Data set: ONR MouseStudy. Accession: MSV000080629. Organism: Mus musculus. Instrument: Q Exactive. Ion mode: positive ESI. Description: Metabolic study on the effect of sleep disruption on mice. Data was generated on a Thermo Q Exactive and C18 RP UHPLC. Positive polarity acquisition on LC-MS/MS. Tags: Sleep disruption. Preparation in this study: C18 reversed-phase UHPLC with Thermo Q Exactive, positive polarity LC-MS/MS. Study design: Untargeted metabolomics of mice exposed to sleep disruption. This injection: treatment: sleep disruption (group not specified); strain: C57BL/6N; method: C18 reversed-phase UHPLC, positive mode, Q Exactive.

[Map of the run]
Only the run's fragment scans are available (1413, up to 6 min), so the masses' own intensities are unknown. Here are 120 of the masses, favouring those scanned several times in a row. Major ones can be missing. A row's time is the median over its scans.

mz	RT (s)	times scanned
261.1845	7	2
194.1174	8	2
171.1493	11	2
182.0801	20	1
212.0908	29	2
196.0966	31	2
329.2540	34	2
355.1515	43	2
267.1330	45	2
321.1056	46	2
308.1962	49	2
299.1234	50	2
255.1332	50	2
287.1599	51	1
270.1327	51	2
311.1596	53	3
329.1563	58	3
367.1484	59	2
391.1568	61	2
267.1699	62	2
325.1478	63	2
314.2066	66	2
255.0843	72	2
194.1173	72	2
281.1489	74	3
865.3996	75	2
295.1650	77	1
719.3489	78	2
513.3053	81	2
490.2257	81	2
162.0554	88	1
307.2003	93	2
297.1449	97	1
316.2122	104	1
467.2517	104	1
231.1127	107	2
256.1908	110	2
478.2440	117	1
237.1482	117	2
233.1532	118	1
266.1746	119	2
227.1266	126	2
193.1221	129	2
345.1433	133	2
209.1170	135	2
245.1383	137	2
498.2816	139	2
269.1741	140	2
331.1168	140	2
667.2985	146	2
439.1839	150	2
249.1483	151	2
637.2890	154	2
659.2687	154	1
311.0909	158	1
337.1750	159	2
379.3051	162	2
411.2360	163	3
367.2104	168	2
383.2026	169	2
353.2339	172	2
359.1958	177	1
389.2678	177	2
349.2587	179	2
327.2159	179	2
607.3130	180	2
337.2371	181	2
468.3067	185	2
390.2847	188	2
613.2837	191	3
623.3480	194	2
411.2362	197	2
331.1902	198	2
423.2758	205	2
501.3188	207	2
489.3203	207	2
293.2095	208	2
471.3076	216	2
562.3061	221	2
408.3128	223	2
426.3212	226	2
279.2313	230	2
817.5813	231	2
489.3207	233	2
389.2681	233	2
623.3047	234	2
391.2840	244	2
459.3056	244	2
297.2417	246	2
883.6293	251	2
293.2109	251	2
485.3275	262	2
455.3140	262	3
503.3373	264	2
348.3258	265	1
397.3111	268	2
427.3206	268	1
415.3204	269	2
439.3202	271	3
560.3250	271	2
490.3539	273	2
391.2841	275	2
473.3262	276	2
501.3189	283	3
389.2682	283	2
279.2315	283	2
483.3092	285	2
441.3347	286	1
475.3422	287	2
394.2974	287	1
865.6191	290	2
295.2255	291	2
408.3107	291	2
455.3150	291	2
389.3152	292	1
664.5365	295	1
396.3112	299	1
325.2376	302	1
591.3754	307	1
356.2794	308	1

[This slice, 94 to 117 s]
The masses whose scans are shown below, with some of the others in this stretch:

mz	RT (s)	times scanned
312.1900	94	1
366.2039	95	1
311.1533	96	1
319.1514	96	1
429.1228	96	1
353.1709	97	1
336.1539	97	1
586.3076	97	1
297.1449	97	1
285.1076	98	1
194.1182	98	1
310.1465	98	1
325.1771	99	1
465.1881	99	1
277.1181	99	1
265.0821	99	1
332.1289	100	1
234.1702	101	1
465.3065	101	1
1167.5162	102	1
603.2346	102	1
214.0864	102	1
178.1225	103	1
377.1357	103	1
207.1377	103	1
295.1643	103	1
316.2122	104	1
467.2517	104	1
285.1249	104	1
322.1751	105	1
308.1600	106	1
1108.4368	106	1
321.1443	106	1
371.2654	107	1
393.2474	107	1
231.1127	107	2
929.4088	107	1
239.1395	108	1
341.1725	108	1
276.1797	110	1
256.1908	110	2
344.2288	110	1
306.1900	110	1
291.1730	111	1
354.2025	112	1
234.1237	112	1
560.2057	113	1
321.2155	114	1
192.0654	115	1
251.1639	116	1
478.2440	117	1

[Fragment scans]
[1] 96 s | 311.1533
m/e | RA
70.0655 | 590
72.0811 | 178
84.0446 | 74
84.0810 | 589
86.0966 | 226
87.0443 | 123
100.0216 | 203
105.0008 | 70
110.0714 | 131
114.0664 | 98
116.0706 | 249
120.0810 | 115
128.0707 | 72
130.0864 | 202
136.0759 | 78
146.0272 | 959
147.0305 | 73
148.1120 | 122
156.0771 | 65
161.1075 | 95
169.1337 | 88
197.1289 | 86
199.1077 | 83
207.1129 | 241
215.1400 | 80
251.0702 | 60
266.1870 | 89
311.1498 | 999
By mass alone: 169.1337 C9H17N2O+, 161.1075 C10H13N2+, 148.1120 C10H14N+, 136.0759 C8H10NO+, 130.0864 C6H12NO2+, 128.0707 C6H10NO2+, 120.0810 C8H10N+, 116.0706 C5H10NO2+, 87.0443 C4H7O2+, 86.0966 C5H12N+, 84.0810 C5H10N+, 84.0446 C4H6NO+, 72.0811 C4H10N+, 70.0655 C4H8N+. Candidate ion formulas, none certain: C14H23N4O2S+ 0.29.

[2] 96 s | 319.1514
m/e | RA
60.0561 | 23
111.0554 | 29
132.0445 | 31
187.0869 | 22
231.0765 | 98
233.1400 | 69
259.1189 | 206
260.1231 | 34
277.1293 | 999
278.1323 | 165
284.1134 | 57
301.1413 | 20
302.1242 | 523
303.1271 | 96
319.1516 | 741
Tentative composition C14H19N6O3+. Estimated probability 0.77.
Peaks: 319.1516 = C14H19N6O3+ (precursor); 302.1242 = C14H16N5O3+ loss of NH3; 284.1134 = C14H14N5O2+ loss of H2O + NH3; 277.1293 = C13H17N4O3+ loss of CH2N2; 259.1189 = C13H15N4O2+ loss of CH4N2O; 233.1400 = C12H17N4O+ loss of C2H2N2O2; 231.0765 = C12H11N2O3+ loss of C2H8N4

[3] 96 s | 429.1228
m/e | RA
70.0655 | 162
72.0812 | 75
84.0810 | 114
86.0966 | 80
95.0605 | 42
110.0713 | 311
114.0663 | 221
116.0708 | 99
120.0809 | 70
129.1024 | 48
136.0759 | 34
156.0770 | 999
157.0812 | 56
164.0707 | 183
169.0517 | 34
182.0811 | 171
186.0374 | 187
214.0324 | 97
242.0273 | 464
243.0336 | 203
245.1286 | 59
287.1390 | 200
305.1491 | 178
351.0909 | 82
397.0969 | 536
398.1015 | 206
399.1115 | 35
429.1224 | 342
Precursor loses CH4O to 397.0969. By mass alone: 120.0809 C8H10N+, 116.0708 C5H10NO2+, 86.0966 C5H12N+, 84.0810 C5H10N+, 72.0812 C4H10N+, 70.0655 C4H8N+. Candidate ion formulas, none certain: C20H21N4O5S+ 0.48.

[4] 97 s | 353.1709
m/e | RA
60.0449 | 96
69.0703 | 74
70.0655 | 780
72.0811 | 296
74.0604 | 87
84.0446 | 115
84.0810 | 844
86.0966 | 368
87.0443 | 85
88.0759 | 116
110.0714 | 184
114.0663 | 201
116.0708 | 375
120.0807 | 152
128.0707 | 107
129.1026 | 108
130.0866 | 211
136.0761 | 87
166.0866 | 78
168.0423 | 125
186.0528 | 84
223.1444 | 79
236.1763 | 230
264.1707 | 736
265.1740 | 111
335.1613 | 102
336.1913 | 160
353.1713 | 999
Tentative composition C17H25N2O6+. This ion alone may not settle the call. Estimated probability 0.53.
Peaks: 353.1713 = C17H25N2O6+ (precursor); 335.1613 = C17H23N2O5+ loss of H2O; 264.1707 = C16H24O3+•; 236.1763 = C15H24O2+•; 223.1444 = C12H19N2O2+; 168.0423 = C8H8O4+•; 166.0866 = C9H12NO2+; 136.0761 = C8H10NO+; 130.0866 = C6H12NO2+; 129.1026 = C6H13N2O+; 128.0707 = C6H10NO2+; 120.0807 = C8H10N+; 116.0708 = C5H10NO2+; 88.0759 = C4H10NO+; 87.0443 = C4H7O2+; 86.0966 = C5H12N+; 84.0810 = C5H10N+; 84.0446 = C4H6NO+; 74.0604 = C3H8NO+; 72.0811 = C4H10N+; 70.0655 = C4H8N+; 69.0703 = C5H9+; 60.0449 = C2H6NO+

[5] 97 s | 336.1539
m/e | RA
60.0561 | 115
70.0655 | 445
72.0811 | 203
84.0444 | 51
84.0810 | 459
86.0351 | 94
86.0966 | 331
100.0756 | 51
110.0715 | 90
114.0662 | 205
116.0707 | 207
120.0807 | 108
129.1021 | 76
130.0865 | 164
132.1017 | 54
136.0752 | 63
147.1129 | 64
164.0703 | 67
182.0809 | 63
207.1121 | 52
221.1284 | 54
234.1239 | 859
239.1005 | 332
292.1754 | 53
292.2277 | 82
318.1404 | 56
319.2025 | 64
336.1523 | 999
By mass alone: 147.1129 C6H15N2O2+, 130.0865 C6H12NO2+, 120.0807 C8H10N+, 116.0707 C5H10NO2+, 114.0662 C4H8N3O+, 86.0966 C5H12N+, 84.0810 C5H10N+, 84.0444 C4H6NO+, 72.0811 C4H10N+, 70.0655 C4H8N+. Candidate ion formulas, none certain: C16H22N3O5+ 0.16.

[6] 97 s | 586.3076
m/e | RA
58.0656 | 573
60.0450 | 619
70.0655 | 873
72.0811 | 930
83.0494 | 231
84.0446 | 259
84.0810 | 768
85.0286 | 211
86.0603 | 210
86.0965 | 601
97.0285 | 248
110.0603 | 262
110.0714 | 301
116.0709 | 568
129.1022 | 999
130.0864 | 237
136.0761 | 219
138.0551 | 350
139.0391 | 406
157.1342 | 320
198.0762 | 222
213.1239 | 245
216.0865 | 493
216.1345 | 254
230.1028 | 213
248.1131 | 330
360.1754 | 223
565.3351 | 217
By mass alone: 157.1342 C8H17N2O+, 139.0391 C7H7O3+, 138.0551 C7H8NO2+, 136.0761 C8H10NO+, 130.0864 C6H12NO2+, 116.0709 C5H10NO2+, 110.0603 C6H8NO+, 97.0285 C5H5O2+, 86.0965 C5H12N+, 86.0603 C4H8NO+, 85.0286 C4H5O2+, 84.0810 C5H10N+, 84.0446 C4H6NO+, 83.0494 C5H7O+, 72.0811 C4H10N+, 70.0655 C4H8N+, 60.0450 C2H6NO+, 58.0656 C3H8N+. Candidate ion formulas, none certain: C26H44N5O10+ 0.10.

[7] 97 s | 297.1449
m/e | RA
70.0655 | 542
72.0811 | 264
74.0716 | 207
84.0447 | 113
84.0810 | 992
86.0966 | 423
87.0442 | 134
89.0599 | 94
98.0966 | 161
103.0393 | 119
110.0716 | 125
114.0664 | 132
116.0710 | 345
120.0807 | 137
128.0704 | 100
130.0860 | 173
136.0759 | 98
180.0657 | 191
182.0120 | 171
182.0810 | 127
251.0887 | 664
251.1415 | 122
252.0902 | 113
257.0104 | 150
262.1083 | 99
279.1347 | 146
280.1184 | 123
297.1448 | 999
Tentative composition C14H21N2O5+. Estimated probability 0.68.
Peaks: 297.1448 = C14H21N2O5+ (precursor); 280.1184 = C14H18NO5+ loss of NH3; 279.1347 = C14H19N2O4+ loss of H2O; 262.1083 = C14H16NO4+ loss of H2O + NH3; 182.0810 = C9H12NO3+; 180.0657 = C9H10NO3+; 136.0759 = C8H10NO+; 130.0860 = C6H12NO2+; 128.0704 = C6H10NO2+; 120.0807 = C8H10N+; 116.0710 = C5H10NO2+; 103.0393 = C4H7O3+; 98.0966 = C6H12N+; 89.0599 = C4H9O2+; 87.0442 = C4H7O2+; 86.0966 = C5H12N+; 84.0810 = C5H10N+; 84.0447 = C4H6NO+; 72.0811 = C4H10N+; 70.0655 = C4H8N+

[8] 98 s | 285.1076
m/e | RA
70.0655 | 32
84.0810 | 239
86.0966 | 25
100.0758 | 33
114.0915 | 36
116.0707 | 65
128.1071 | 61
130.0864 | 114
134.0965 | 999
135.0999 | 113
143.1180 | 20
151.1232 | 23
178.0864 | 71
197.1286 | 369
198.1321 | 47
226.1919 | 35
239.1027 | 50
Candidate ion formulas, none certain: C12H17N2O6+ 0.90. Top candidate: [M+H]+ of C12H16N2O6. If C12H17N2O6+: peaks explained: 239.1027 C11H15N2O4+, 197.1286 C10H17N2O2+, 178.0864 C10H12NO2+, 134.0965 C9H12N+, 130.0864 C6H12NO2+, 128.1071 C7H14NO+, 116.0707 C5H10NO2+, 84.0810 C5H10N+.

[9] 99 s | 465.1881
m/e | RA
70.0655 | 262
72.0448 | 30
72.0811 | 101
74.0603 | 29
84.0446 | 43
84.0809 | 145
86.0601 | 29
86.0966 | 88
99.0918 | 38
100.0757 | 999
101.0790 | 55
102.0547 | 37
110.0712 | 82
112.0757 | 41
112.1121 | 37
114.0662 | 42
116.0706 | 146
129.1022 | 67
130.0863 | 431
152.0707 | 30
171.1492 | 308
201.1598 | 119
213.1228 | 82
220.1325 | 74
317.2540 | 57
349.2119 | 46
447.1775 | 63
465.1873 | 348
By mass alone: 130.0863 C6H12NO2+, 116.0706 C5H10NO2+, 110.0712 C5H8N3+, 100.0757 C5H10NO+, 86.0966 C5H12N+, 84.0809 C5H10N+, 72.0811 C4H10N+, 70.0655 C4H8N+. Candidate ion formulas, none certain: C23H25N6O5+ 0.35; C22H29N2O9+ 0.14.

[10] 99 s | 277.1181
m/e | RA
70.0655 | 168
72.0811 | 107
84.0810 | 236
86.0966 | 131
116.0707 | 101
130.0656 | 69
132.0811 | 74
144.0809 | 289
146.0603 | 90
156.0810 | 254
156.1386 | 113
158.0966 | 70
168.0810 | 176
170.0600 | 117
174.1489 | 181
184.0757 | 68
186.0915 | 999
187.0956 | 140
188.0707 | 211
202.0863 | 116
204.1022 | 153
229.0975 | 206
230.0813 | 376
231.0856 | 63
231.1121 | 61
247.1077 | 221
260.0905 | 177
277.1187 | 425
C14H17N2O4+; most likely C14H16N2O4 as [M+H]+. No structure assigned. Estimated probability 0.86.
Peaks: 277.1187 = C14H17N2O4+ (precursor); 260.0905 = C14H14NO4+ loss of NH3; 247.1077 = C13H15N2O3+ loss of CH2O; 231.1121 = C13H15N2O2+ loss of CH2O2; 230.0813 = C13H12NO3+ loss of CH5NO; 229.0975 = C13H13N2O2+ loss of CH4O2; 204.1022 = C12H14NO2+ loss of C2H3NO2; 202.0863 = C12H12NO2+ loss of C2H5NO2; 188.0707 = C11H10NO2+ loss of C3H7NO2; 186.0915 = C12H12NO+ loss of C2H5NO3; 184.0757 = C12H10NO+ loss of C2H7NO3; 170.0600 = C11H8NO+; 168.0810 = C12H10N+; 158.0966 = C11H12N+; 156.0810 = C11H10N+; 146.0603 = C9H8NO+; 144.0809 = C10H10N+; 132.0811 = C9H10N+; 130.0656 = C9H8N+; 116.0707 = C5H10NO2+; 86.0966 = C5H12N+; 84.0810 = C5H10N+; 72.0811 = C4H10N+; 70.0655 = C4H8N+

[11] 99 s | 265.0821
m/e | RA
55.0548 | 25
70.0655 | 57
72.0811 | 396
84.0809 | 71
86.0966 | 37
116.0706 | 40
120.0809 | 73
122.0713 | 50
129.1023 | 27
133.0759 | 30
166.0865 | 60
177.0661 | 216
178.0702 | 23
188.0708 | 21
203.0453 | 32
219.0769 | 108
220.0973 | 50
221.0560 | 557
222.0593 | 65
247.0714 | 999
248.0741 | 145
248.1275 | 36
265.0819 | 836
C12H13N2O5+; most likely C12H12N2O5 as [M+H]+. No structure assigned. Estimated probability 0.76.
Structure candidates for C12H12N2O5 [M+H]+, most likely first: temodox, Cc1c(C(=O)OCCO)[n+]([O-])c2ccccc2[n+]1[O-]: 0.34; CC(O)n1cc(C(=O)O)c(=O)c2ccc(CO)nc21 (in silico): 0.03; other: 0.63
Peaks: 265.0819 = C12H13N2O5+ (precursor); 247.0714 = C12H11N2O4+ loss of H2O; 221.0560 = C10H9N2O4+ loss of C2H4O; 219.0769 = C11H11N2O3+ loss of CH2O2; 177.0661 = C9H9N2O2+ loss of C3H4O3; 166.0865 = C9H12NO2+ loss of C3HNO3; 120.0809 = C8H10N+; 70.0655 = C4H8N+

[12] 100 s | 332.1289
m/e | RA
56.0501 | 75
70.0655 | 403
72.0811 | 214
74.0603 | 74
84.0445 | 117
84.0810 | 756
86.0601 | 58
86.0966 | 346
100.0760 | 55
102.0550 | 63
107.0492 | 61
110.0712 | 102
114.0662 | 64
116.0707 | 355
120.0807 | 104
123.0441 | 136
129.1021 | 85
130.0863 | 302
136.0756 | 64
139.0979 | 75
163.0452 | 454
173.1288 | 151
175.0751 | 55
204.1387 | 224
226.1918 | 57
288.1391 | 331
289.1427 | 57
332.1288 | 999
Precursor loses CO2 to 288.1391. By mass alone: 130.0863 C6H12NO2+, 123.0441 C7H7O2+, 120.0807 C8H10N+, 116.0707 C5H10NO2+, 114.0662 C4H8N3O+, 110.0712 C5H8N3+, 107.0492 C7H7O+, 102.0550 C4H8NO2+, 100.0760 C5H10NO+, 86.0966 C5H12N+, 86.0601 C4H8NO+, 84.0810 C5H10N+, 84.0445 C4H6NO+, 74.0603 C3H8NO+, 72.0811 C4H10N+, 70.0655 C4H8N+, 56.0501 C3H6N+.

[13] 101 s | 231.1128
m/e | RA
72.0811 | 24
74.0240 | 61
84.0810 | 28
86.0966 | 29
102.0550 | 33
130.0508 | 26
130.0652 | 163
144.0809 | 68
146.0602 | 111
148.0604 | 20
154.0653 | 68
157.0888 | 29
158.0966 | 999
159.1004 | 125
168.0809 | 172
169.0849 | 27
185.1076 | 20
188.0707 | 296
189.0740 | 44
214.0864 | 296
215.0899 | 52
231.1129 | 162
C13H14N2O2, seen as [M+H]+. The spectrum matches Tetrahydroharman-3-carboxylic acid, CC1NC(C(=O)O)Cc2c1[nH]c1ccccc21 (MSI level 2). Stereochemistry is not determined.
Peaks: 231.1129 = C13H15N2O2+ (precursor); 214.0864 = C13H12NO2+ loss of NH3; 188.0707 = C11H10NO2+ loss of C2H5N; 185.1076 = C12H13N2+ loss of CH2O2; 168.0809 = C12H10N+ loss of CH5NO2; 158.0966 = C11H12N+ loss of C2H3NO2; 154.0653 = C11H8N+ loss of C2H7NO2; 146.0602 = C9H8NO+ loss of C4H7NO; 144.0809 = C10H10N+ loss of C3H5NO2; 130.0652 = C9H8N+ indolylmethyl (quinolinium); 102.0550 = C4H8NO2+; 74.0240 = C2H4NO2+

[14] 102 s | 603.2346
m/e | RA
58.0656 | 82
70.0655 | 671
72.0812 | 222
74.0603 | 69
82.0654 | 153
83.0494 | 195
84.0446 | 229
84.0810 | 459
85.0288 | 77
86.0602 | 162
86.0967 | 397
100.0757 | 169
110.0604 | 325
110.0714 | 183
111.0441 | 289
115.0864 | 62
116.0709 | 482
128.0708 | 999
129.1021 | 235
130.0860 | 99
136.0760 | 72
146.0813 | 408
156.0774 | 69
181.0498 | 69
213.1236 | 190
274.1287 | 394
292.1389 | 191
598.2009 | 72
By mass alone: 146.0813 C6H12NO3+, 136.0760 C8H10NO+, 128.0708 C6H10NO2+, 116.0709 C5H10NO2+, 115.0864 C5H11N2O+, 111.0441 C6H7O2+, 110.0604 C6H8NO+, 100.0757 C5H10NO+, 86.0967 C5H12N+, 86.0602 C4H8NO+, 85.0288 C4H5O2+, 84.0810 C5H10N+, 84.0446 C4H6NO+, 83.0494 C5H7O+, 82.0654 C5H8N+, 74.0603 C3H8NO+, 72.0812 C4H10N+, 70.0655 C4H8N+, 58.0656 C3H8N+. Candidate ion formulas, none certain: C21H39N4O16+ 0.16.

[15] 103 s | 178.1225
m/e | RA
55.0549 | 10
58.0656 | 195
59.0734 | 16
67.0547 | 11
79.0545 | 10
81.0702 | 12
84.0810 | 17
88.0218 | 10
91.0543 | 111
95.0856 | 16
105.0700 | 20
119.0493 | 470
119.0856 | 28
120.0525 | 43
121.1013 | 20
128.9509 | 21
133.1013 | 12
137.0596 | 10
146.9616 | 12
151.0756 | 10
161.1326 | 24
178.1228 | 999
The ion is C11H16NO+. Estimated probability 1.00.
Structure candidates for C11H16NO [M]+, most likely first: (3-formylphenyl)methyl-trimethylazanium, C[N+](C)(C)Cc1cccc(C=O)c1: 0.34; (2-formylphenyl)methyl-trimethylazanium, C[N+](C)(C)Cc1ccccc1C=O: 0.27; trimethyl(phenacyl)azanium, C[N+](C)(C)CC(=O)c1ccccc1: 0.16; (4-formylphenyl)methyl-trimethylazanium, C[N+](C)(C)Cc1ccc(C=O)cc1: 0.04; other: 0.19
Peaks: 178.1228 = C11H16NO+ (precursor); 119.0856 = C9H11+ loss of C2H5NO; 119.0493 = C8H7O+ loss of C3H9N; 105.0700 = C8H9+ loss of C3H7NO; 91.0543 = C7H7+ loss of C4H9NO; 58.0656 = C3H8N+

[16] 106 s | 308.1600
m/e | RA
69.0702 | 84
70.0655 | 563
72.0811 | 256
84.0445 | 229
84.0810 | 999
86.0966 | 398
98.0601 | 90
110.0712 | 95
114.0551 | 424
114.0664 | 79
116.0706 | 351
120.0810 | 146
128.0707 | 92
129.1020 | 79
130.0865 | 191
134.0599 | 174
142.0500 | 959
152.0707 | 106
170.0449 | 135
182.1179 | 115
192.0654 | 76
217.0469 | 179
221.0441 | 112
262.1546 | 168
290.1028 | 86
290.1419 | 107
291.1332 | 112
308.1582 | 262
The ion is C15H22N3O4+. Estimated probability 0.98.
Peaks: 308.1582 = C15H22N3O4+ (precursor); 291.1332 = C15H19N2O4+ loss of NH3; 262.1546 = C14H20N3O2+ loss of CH2O2; 192.0654 = C10H10NO3+; 182.1179 = C10H16NO2+; 170.0449 = C7H8NO4+; 152.0707 = C8H10NO2+; 142.0500 = C6H8NO3+; 134.0599 = C8H8NO+; 130.0865 = C6H12NO2+; 129.1020 = C6H13N2O+; 128.0707 = C6H10NO2+; 120.0810 = C8H10N+; 116.0706 = C5H10NO2+; 114.0664 = C4H8N3O+; 114.0551 = C5H8NO2+; 110.0712 = C5H8N3+; 98.0601 = C5H8NO+; 86.0966 = C5H12N+; 84.0810 = C5H10N+; 84.0445 = C4H6NO+; 72.0811 = C4H10N+; 70.0655 = C4H8N+; 69.0702 = C5H9+

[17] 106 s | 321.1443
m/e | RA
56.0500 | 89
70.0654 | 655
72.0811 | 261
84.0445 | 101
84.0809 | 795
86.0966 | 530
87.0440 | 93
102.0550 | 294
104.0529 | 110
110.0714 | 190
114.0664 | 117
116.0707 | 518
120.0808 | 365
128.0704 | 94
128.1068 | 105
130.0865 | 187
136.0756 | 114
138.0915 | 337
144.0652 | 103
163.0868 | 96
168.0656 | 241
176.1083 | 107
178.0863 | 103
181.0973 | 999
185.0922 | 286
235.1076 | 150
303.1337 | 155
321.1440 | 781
C16H21N2O5+; most likely C16H20N2O5 as [M+H]+. No structure assigned. Estimated probability 0.75.
Peaks: 321.1440 = C16H21N2O5+ (precursor); 303.1337 = C16H19N2O4+ loss of H2O; 235.1076 = C12H15N2O3+ loss of C4H6O2; 185.0922 = C8H13N2O3+; 181.0973 = C9H13N2O2+; 178.0863 = C10H12NO2+; 168.0656 = C8H10NO3+; 163.0868 = C9H11N2O+; 144.0652 = C6H10NO3+; 138.0915 = C8H12NO+; 136.0756 = C8H10NO+; 130.0865 = C6H12NO2+; 128.1068 = C7H14NO+; 128.0704 = C6H10NO2+; 120.0808 = C8H10N+; 116.0707 = C5H10NO2+; 102.0550 = C4H8NO2+; 87.0440 = C4H7O2+; 86.0966 = C5H12N+; 84.0809 = C5H10N+; 84.0445 = C4H6NO+; 72.0811 = C4H10N+; 70.0654 = C4H8N+; 56.0500 = C3H6N+

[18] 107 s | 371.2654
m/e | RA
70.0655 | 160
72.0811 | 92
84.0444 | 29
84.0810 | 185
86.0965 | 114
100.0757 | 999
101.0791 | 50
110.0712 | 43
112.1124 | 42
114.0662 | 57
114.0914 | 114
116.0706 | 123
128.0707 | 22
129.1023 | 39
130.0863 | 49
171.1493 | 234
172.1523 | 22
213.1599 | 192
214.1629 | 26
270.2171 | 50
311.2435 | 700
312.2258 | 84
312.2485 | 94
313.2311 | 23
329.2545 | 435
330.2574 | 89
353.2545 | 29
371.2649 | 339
Precursor loses C2H2O to 329.2545, C2H4O2 to 311.2435. Candidate ion formulas, none certain: C18H35N4O4+ 0.85. Top candidate: [M+H]+ of C18H34N4O4. If C18H35N4O4+: peaks explained: 329.2545 C16H33N4O3+, 311.2435 C16H31N4O2+, 270.2171 C14H28N3O2+, 213.1599 C11H21N2O2+, 171.1493 C9H19N2O+, 130.0863 C6H12NO2+, 116.0706 C5H10NO2+, 114.0914 C6H12NO+, 114.0662 C4H8N3O+, 112.1124 C7H14N+, 110.0712 C5H8N3+, 100.0757 C5H10NO+, 86.0965 C5H12N+, 84.0810 C5H10N+, 72.0811 C4H10N+, 70.0655 C4H8N+.

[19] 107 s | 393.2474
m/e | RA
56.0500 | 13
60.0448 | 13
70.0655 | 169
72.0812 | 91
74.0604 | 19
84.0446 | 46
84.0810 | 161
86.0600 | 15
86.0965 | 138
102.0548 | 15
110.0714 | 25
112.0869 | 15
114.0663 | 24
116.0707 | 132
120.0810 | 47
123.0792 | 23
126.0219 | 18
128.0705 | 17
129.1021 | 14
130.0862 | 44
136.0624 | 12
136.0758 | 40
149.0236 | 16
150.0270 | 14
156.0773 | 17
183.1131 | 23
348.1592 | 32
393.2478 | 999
By mass alone: 136.0758 C8H10NO+, 120.0810 C8H10N+, 116.0707 C5H10NO2+, 112.0869 C5H10N3+, 102.0548 C4H8NO2+, 86.0965 C5H12N+, 86.0600 C4H8NO+, 84.0810 C5H10N+, 84.0446 C4H6NO+, 74.0604 C3H8NO+, 72.0812 C4H10N+, 70.0655 C4H8N+, 60.0448 C2H6NO+, 56.0500 C3H6N+.

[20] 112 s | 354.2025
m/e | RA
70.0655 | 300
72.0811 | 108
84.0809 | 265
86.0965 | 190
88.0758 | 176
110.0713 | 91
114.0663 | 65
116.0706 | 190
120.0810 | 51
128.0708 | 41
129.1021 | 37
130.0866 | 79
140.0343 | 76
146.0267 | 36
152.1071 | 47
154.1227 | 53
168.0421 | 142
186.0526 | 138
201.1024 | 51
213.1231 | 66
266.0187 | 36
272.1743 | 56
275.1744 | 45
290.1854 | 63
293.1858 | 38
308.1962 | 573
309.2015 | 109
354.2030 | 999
Formula C17H27N3O5 ([M+H]+), rings plus double bonds: 6. No structure assigned.
Peaks: 354.2030 = C17H28N3O5+ (precursor); 308.1962 = C16H26N3O3+ loss of CH2O2; 293.1858 = C16H25N2O3+ loss of CH3NO2; 290.1854 = C16H24N3O2+ loss of CH2O2 + H2O; 275.1744 = C16H23N2O2+ loss of CH5NO3; 272.1743 = C16H22N3O+; 213.1231 = C10H17N2O3+; 186.0526 = C8H10O5+•; 168.0421 = C8H8O4+•; 154.1227 = C9H16NO+; 152.1071 = C9H14NO+; 140.0343 = C6H6NO3+; 130.0866 = C6H12NO2+; 129.1021 = C6H13N2O+; 128.0708 = C6H10NO2+; 120.0810 = C8H10N+; 116.0706 = C5H10NO2+; 114.0663 = C4H8N3O+; 110.0713 = C5H8N3+; 88.0758 = C4H10NO+; 86.0965 = C5H12N+; 84.0809 = C5H10N+; 72.0811 = C4H10N+; 70.0655 = C4H8N+

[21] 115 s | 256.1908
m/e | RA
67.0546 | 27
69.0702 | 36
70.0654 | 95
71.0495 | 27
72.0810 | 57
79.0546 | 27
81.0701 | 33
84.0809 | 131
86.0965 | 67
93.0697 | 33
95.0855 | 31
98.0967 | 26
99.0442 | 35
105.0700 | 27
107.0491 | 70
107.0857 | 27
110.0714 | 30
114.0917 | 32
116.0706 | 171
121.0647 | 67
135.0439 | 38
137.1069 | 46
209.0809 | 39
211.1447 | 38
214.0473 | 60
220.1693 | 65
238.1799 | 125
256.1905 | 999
The ion is C14H26NO3+. Estimated probability 0.99.
Peaks: 256.1905 = C14H26NO3+ (precursor); 238.1799 = C14H24NO2+ loss of H2O; 220.1693 = C14H22NO+ loss of 2 H2O; 135.0439 = C8H7O2+; 121.0647 = C8H9O+; 116.0706 = C5H10NO2+; 114.0917 = C6H12NO+; 107.0857 = C8H11+; 107.0491 = C7H7O+; 105.0700 = C8H9+; 99.0442 = C5H7O2+; 98.0967 = C6H12N+; 95.0855 = C7H11+; 93.0697 = C7H9+; 86.0965 = C5H12N+; 84.0809 = C5H10N+; 81.0701 = C6H9+; 79.0546 = C6H7+; 72.0810 = C4H10N+; 71.0495 = C4H7O+; 70.0654 = C4H8N+; 69.0702 = C5H9+; 67.0546 = C5H7+

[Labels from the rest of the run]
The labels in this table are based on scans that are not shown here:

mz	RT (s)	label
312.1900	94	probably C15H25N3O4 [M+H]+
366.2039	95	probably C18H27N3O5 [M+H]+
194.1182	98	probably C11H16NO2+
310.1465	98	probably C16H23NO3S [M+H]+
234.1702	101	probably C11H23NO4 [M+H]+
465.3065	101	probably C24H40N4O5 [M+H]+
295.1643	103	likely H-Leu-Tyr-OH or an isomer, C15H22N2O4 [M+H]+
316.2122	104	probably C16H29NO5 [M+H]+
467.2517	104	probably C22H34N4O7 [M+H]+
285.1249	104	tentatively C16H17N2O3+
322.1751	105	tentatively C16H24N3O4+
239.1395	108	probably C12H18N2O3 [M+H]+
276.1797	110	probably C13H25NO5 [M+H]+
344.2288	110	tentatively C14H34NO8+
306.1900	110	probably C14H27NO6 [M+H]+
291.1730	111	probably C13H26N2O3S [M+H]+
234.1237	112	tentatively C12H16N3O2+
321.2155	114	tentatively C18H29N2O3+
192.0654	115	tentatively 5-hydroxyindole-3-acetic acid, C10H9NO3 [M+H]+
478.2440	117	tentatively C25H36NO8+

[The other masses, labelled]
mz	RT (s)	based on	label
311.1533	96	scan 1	no label
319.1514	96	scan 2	tentatively C14H19N6O3+
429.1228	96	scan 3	no label
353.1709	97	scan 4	tentatively C17H25N2O6+
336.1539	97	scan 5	no label
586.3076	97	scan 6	no label
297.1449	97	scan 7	tentatively C14H21N2O5+
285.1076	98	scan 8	no label
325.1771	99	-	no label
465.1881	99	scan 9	no label
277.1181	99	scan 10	probably C14H16N2O4 [M+H]+
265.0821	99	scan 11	probably C12H12N2O5 [M+H]+
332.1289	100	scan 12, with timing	probably [M+Na]+ of the molecule that gives 310.1465 (C16H23NO3S)
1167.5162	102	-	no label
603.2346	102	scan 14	no label
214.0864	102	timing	probably [M+H-NH3]+ of the molecule that gives 231.1127 (putatively Tetrahydroharman-3-carboxylic acid)
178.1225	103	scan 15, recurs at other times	C11H16NO+ (perhaps background, or a peak's tail)
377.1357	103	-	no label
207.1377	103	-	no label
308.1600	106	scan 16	C15H22N3O4+
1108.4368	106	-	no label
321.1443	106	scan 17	probably C16H20N2O5 [M+H]+
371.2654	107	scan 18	no label
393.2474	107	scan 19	no label
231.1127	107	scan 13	putatively Tetrahydroharman-3-carboxylic acid, C13H14N2O2 [M+H]+
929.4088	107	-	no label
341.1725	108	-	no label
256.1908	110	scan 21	C14H26NO3+
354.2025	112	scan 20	probably C17H27N3O5 [M+H]+
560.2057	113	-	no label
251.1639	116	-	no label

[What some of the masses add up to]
- At 98 s, 2 masses probably come from one molecule, C16H23NO3S: 310.1465 [M+H]+ and 332.1289 [M+Na]+.
- At 107 s, 2 masses probably come from one molecule, putatively Tetrahydroharman-3-carboxylic acid (C13H14N2O2): 231.1127 [M+H]+ and 214.0864 [M+H-NH3]+.